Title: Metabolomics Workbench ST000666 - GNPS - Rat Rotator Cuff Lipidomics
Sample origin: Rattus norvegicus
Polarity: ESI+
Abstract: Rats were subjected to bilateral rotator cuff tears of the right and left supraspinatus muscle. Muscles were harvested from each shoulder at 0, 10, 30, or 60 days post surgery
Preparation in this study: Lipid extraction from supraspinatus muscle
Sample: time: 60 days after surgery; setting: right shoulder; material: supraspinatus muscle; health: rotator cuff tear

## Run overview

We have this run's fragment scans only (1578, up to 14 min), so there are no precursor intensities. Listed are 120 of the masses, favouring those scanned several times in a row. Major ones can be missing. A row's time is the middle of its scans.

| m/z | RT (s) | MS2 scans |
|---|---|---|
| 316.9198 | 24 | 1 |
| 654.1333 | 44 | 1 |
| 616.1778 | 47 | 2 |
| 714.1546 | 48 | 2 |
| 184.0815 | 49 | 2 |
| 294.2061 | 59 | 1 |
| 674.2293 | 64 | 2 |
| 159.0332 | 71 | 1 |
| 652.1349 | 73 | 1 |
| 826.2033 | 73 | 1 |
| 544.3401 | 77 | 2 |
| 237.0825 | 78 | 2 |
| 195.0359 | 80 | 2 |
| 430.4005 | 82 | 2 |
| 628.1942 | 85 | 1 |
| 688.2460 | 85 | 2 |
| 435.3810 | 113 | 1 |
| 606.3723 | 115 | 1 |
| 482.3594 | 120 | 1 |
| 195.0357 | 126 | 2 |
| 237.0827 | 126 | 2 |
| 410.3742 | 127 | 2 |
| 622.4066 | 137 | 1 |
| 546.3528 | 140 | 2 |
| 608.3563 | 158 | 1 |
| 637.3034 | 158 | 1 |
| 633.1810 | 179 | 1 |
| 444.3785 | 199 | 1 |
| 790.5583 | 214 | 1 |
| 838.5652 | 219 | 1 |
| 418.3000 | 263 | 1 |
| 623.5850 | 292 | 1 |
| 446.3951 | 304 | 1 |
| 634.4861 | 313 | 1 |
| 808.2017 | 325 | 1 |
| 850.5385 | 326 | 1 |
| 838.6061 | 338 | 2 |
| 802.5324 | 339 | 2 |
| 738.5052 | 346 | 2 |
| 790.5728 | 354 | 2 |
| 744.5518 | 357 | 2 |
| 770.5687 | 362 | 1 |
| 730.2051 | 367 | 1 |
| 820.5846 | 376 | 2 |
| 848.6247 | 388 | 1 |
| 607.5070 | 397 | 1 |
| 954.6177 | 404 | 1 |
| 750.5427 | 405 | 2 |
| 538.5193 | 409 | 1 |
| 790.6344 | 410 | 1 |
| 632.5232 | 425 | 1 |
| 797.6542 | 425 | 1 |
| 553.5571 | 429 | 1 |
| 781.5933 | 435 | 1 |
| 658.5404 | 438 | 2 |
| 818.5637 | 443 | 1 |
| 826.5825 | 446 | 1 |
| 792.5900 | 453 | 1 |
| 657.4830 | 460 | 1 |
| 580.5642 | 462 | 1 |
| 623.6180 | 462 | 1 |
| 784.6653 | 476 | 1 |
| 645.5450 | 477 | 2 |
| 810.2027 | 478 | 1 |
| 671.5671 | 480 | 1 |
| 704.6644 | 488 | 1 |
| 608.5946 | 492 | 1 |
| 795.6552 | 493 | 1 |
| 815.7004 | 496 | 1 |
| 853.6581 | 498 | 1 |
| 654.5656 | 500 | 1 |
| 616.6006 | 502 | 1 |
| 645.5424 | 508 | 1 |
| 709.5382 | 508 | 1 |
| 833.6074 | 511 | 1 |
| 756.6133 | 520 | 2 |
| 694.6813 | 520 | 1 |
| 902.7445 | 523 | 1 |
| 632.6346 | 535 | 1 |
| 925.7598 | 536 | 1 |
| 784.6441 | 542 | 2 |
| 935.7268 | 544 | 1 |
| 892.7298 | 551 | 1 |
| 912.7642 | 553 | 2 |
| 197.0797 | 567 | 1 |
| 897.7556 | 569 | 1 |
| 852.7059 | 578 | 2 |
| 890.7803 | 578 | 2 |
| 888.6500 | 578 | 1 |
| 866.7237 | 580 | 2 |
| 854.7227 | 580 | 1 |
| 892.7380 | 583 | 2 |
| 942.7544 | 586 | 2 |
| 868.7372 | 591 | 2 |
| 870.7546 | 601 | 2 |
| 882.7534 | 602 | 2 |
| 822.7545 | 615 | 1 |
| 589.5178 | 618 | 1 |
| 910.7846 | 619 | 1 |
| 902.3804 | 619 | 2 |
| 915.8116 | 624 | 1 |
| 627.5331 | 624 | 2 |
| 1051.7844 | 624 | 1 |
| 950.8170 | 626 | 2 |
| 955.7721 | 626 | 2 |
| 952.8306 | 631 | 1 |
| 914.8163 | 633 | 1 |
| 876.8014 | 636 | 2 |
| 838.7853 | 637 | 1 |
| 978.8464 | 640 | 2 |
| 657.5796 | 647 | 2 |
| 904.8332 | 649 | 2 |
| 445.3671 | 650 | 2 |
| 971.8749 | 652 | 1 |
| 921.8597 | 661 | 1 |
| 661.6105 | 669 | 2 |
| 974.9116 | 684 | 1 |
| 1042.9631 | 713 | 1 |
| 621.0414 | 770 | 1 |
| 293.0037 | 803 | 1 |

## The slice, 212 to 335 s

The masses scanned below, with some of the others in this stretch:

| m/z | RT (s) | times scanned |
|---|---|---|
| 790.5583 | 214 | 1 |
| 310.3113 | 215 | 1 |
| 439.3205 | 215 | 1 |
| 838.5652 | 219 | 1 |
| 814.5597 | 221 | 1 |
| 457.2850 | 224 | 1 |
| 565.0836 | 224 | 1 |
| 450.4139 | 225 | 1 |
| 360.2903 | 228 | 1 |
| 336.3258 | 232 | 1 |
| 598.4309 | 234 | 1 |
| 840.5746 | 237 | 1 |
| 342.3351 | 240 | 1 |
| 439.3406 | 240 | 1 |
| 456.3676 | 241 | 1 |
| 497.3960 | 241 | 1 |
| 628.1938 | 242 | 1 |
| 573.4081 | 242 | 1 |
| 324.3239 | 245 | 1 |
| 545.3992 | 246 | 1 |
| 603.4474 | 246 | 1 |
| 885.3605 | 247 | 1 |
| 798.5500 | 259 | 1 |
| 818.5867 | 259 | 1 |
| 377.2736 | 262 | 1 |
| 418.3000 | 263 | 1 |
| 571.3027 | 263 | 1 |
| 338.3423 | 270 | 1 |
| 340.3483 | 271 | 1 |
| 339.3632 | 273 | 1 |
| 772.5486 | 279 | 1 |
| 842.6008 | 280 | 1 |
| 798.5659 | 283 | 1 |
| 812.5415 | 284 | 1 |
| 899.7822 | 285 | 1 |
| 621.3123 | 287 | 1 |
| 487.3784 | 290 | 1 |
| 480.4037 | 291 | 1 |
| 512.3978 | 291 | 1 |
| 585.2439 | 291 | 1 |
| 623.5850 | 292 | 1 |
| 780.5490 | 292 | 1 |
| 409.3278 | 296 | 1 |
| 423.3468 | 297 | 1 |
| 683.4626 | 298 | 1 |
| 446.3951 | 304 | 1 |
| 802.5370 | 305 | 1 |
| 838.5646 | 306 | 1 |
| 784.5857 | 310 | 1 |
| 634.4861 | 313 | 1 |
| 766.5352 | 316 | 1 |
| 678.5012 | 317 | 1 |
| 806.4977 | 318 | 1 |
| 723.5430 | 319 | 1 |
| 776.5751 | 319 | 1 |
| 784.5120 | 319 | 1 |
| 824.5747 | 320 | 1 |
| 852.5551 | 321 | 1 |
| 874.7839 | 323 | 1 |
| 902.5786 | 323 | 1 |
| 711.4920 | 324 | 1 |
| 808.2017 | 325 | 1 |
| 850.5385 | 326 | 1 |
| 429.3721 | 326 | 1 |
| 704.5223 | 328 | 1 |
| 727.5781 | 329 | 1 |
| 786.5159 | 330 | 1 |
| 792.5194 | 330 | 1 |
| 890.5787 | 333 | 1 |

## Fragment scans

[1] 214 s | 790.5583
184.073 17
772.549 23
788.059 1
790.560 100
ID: Ion formula probably C42H81NO10P+. Class: Glycerophospholipids.
Peak formulas, by exact mass:
184.073 C5H15NO4P+
772.549 C42H79NO9P+
790.560 precursor

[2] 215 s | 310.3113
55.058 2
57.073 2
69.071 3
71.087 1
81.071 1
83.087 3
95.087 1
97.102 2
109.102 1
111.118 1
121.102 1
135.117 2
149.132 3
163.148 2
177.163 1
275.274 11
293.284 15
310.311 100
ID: Ion formula probably C20H40NO+.
Peak formulas, by exact mass:
97.102 C7H13+
109.102 C8H13+
111.118 C8H15+
121.102 C9H13+
135.117 C10H15+
149.132 C11H17+
163.148 C12H19+
275.274 C20H35+
293.284 C20H37O+
310.311 precursor

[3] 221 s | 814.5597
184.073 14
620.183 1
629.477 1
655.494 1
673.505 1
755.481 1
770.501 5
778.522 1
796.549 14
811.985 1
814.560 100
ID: Ion formula probably C44H81NO10P+. Class: Glycerophospholipids.
Peak formulas, by exact mass:
184.073 C5H15NO4P+
796.549 C44H79NO9P+
814.560 precursor

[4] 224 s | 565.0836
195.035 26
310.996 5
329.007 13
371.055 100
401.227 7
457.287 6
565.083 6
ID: Candidate ion formulas, none certain: C16H27N2O16P2+ 0.14. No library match.

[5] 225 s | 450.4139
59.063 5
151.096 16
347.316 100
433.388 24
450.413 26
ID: Ion formula probably C25H56NO5+.
Peak formulas, by exact mass:
151.096 C6H15O4+
347.316 C20H43O4+
433.388 C25H53O5+
450.413 precursor

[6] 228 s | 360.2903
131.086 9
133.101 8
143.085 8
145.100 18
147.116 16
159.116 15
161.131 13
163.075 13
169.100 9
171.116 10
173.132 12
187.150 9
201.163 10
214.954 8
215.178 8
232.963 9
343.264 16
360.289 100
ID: Ion formula probably C23H38NO2+. This scan alone may not settle the call.

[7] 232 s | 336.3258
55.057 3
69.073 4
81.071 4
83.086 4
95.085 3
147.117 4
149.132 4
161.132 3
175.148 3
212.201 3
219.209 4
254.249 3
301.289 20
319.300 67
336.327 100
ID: Ion formula probably C22H42NO+.
Peak formulas, by exact mass:
83.086 C6H11+
95.085 C7H11+
147.117 C11H15+
149.132 C11H17+
161.132 C12H17+
175.148 C13H19+
212.201 C13H26NO+
254.249 C16H32NO+
301.289 C22H37+
319.300 C22H39O+
336.327 precursor

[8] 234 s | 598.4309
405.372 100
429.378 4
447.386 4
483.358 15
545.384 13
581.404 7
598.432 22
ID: Ion C33H60NO8+, likely [M+NH4]+ of C33H56O8; structure open.
Ranked candidates for C33H56O8 [M+NH4]+:
CCCCCCCCCCCCCCCCCCCCCc1cc(O)cc(OC2OC(C(=O)O)C(O)C(O)C2O)c1 (in silico) 0.21
other 0.79
Peak formulas, by exact mass:
405.372 C27H49O2+
483.358 C27H49NO6+•
545.384 C33H53O6+
581.404 C33H57O8+
598.432 precursor

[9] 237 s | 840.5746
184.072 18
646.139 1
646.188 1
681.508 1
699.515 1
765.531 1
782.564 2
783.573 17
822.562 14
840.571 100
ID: Ion formula probably C46H83NO10P+.

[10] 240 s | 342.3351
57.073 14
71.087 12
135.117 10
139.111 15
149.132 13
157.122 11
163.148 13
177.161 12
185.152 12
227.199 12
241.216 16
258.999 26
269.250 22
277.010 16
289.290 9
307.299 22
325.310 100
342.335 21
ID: Precursor loses NH3 to 325.310, H2O + NH3 to 307.299. Candidate ion formulas, none certain: C21H44NO2+ 0.64. If right, neutral C21H43NO2, [M+H]+. If C21H44NO2+: assigned product ions: 325.310 C21H41O2+, 307.299 C21H39O+, 289.290 C21H37+, 241.216 C15H29O2+, 163.148 C12H19+, 157.122 C9H17O2+, 149.132 C11H17+, 135.117 C10H15+. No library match.

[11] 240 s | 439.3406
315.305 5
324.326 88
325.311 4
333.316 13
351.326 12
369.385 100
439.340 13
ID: Ion formula probably C26H47O5+. This scan alone may not settle the call.

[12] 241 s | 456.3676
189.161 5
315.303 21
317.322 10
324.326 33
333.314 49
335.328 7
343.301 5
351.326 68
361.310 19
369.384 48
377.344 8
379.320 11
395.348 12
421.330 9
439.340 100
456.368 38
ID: The ion is C26H50NO5+.
Peak formulas, by exact mass:
315.303 C23H39+
317.322 C23H41+
324.326 C21H42NO+
333.314 C23H41O+
343.301 C24H39O+
351.326 C23H43O2+
361.310 C24H41O2+
379.320 C24H43O3+
421.330 C26H45O4+
439.340 C26H47O5+
456.368 precursor

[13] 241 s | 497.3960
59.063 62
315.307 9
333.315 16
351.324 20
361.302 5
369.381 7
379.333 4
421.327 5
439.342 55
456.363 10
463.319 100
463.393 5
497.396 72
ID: Ion formula probably C28H53N2O5+. This ion alone may not settle the call.

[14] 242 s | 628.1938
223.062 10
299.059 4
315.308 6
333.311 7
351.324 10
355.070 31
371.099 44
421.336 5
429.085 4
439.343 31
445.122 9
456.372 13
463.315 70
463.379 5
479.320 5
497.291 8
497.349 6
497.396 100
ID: Likely siloxane background ion. This scan alone may not settle the call.

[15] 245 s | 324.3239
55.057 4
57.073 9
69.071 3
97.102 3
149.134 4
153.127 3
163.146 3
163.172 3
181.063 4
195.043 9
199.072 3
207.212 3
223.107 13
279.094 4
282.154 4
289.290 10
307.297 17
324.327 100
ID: Ion formula probably C21H42NO+. This scan alone may not settle the call.

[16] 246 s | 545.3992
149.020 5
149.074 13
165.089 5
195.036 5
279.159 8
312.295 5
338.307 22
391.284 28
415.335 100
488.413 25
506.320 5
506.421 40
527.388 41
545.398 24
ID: Ion formula probably C29H57N2O5S+. This scan alone may not settle the call.
Peak formulas, by exact mass:
149.074 C5H13N2OS+
279.159 C16H23O4+
415.335 C23H47N2O2S+
527.388 C29H55N2O4S+
545.398 precursor

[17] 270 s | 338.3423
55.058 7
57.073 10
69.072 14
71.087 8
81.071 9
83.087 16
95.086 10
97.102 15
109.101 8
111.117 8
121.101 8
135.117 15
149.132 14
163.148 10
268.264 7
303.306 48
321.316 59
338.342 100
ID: The ion is C22H44NO+. Class: Fatty Acyls.
Peak formulas, by exact mass:
95.086 C7H11+
97.102 C7H13+
109.101 C8H13+
111.117 C8H15+
121.101 C9H13+
135.117 C10H15+
149.132 C11H17+
163.148 C12H19+
268.264 C17H34NO+
303.306 C22H39+
321.316 C22H41O+
338.342 precursor

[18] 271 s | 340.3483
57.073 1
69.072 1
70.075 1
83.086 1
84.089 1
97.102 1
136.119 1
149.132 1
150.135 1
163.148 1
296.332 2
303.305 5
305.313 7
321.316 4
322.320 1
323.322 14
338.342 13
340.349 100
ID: The ion is C22H44NO+. Class: Fatty Acyls. What was isolated is the M+2 isotope of that ion.

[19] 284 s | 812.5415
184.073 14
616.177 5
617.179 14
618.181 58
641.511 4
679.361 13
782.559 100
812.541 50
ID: Ion formula probably C44H79NO10P+. Much of the strong signal is not assigned to this ion.

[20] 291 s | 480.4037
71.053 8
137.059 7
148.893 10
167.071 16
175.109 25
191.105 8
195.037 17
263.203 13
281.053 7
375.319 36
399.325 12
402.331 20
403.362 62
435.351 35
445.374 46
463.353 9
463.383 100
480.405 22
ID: The ion is C29H54NO4+. This scan alone may not settle the call. Much of the strong signal is not assigned to this ion.

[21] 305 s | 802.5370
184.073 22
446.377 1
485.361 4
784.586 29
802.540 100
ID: Level 3: PC 38:8 | C46H76NO8P | [M+H]+. Only the total of carbons and double bonds is known.
Peak formulas, by exact mass:
184.073 C5H15NO4P+
802.540 precursor

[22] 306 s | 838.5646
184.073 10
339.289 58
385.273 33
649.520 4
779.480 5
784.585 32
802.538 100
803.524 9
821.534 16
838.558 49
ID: Lipid PS 40:5 (C46H80NO10P, [M+H]+); chains and positions are not fixed.
Peak formulas, by exact mass:
184.073 C5H15NO4P+
339.289 C21H39O3+
802.538 C46H77NO8P+
803.524 C46H76O9P+
821.534 C46H78O10P+
838.558 precursor

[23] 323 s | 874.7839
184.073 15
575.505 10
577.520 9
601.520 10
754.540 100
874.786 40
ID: Ion formula probably C55H104NO6+. Much of the strong signal is not assigned to this ion.

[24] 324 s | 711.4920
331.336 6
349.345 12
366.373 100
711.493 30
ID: Ion formula probably C40H72O8P+. This ion alone may not settle the call. Much of the strong signal is not assigned to this ion.

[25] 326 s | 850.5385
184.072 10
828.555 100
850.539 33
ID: Ion formula probably C48H78NNaO8P+. This ion alone may not settle the call. Much of the strong signal is not assigned to this ion.

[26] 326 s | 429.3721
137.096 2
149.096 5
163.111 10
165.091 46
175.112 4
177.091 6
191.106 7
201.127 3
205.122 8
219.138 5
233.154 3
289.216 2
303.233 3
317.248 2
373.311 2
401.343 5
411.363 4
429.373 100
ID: The ion is C29H49O2+. Class: Prenol lipids.
Peak formulas, by exact mass:
137.096 C9H13O+
149.096 C10H13O+
163.111 C11H15O+
165.091 C10H13O2+
175.112 C12H15O+
177.091 C11H13O2+
191.106 C12H15O2+
201.127 C14H17O+
205.122 C13H17O2+
219.138 C14H19O2+
233.154 C15H21O2+
289.216 C19H29O2+
303.233 C20H31O2+
317.248 C21H33O2+
373.311 C25H41O2+
401.343 C27H45O2+
411.363 C29H47O+
429.373 precursor

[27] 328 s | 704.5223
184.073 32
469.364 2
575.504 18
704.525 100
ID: [M+H]+ of PC 30:1, C38H74NO8P (rule-based lipid annotation).
Peak formulas, by exact mass:
184.073 C5H15NO4P+
469.364 C24H54O6P+
575.504 C37H67O4+
704.525 precursor

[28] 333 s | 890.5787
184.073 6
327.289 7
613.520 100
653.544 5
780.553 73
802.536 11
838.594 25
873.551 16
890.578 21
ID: The ion is C46H85NO13P+. Class: Glycerophospholipids.
Peak formulas, by exact mass:
184.073 C5H15NO4P+
327.289 C20H39O3+
613.520 C40H69O4+
780.553 C44H79NO8P+
873.551 C46H82O13P+
890.578 precursor

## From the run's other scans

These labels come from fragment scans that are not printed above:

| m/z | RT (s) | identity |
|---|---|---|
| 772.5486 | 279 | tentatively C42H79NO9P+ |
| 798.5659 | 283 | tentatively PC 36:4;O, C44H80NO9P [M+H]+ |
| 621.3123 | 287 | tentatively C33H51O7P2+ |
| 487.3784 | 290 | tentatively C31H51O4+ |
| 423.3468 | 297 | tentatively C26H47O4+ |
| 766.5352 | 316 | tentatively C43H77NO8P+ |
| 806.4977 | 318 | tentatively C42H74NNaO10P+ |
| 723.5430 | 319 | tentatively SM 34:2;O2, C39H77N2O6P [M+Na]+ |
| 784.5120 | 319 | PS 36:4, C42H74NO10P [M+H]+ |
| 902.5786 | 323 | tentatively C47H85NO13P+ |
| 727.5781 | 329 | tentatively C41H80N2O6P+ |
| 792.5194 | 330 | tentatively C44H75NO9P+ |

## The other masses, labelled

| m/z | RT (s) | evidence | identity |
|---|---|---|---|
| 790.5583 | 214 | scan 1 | tentatively C42H81NO10P+ |
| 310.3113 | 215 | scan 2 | tentatively C20H40NO+ |
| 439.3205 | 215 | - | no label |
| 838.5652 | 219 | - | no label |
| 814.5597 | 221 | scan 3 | tentatively C44H81NO10P+ |
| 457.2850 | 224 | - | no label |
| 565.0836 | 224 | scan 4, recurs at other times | no label (perhaps background, or a peak's tail) |
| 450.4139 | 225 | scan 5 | tentatively C25H56NO5+ |
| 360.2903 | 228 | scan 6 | tentatively C23H38NO2+ |
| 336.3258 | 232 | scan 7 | tentatively C22H42NO+ |
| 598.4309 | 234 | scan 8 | probably C33H56O8 [M+NH4]+ |
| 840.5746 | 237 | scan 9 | tentatively C46H83NO10P+ |
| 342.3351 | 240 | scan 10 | no label |
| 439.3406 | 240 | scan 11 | tentatively C26H47O5+ |
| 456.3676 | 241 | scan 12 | C26H50NO5+ |
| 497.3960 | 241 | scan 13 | tentatively C28H53N2O5+ |
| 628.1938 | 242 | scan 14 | probably a siloxane background ion |
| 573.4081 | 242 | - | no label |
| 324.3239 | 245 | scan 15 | tentatively C21H42NO+ |
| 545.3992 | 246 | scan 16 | tentatively C29H57N2O5S+ |
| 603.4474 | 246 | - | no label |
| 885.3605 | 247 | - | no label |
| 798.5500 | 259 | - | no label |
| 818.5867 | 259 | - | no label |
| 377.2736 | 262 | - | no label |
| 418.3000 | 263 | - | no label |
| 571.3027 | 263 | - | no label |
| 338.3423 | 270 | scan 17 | C22H44NO+ |
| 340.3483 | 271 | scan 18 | perhaps an isotope peak of C22H44NO+ |
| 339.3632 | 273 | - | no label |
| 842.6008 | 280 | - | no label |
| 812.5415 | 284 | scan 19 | tentatively C44H79NO10P+ (the spectrum may be mixed) |
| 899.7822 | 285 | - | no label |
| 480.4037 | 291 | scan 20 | probably C29H54NO4+ (the spectrum may be mixed) |
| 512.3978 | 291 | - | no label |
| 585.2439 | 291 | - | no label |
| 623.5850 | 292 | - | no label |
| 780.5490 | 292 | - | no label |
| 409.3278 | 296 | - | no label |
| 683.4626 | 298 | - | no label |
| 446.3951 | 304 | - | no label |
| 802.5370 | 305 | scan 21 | PC 38:8, C46H76NO8P [M+H]+ |
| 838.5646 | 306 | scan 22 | PS 40:5, C46H80NO10P [M+H]+ |
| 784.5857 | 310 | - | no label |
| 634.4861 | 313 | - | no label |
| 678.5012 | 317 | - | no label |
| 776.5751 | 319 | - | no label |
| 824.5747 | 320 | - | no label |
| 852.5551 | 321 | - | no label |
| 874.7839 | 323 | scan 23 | tentatively C55H104NO6+ (the spectrum may be mixed) |
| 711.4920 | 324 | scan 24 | tentatively C40H72O8P+ (the spectrum may be mixed) |
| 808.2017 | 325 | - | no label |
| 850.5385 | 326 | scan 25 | tentatively C48H78NNaO8P+ (the spectrum may be mixed) |
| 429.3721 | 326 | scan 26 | C29H49O2+ |
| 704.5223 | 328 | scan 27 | PC 30:1, C38H74NO8P [M+H]+ |
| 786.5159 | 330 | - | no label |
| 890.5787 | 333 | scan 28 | C46H85NO13P+ |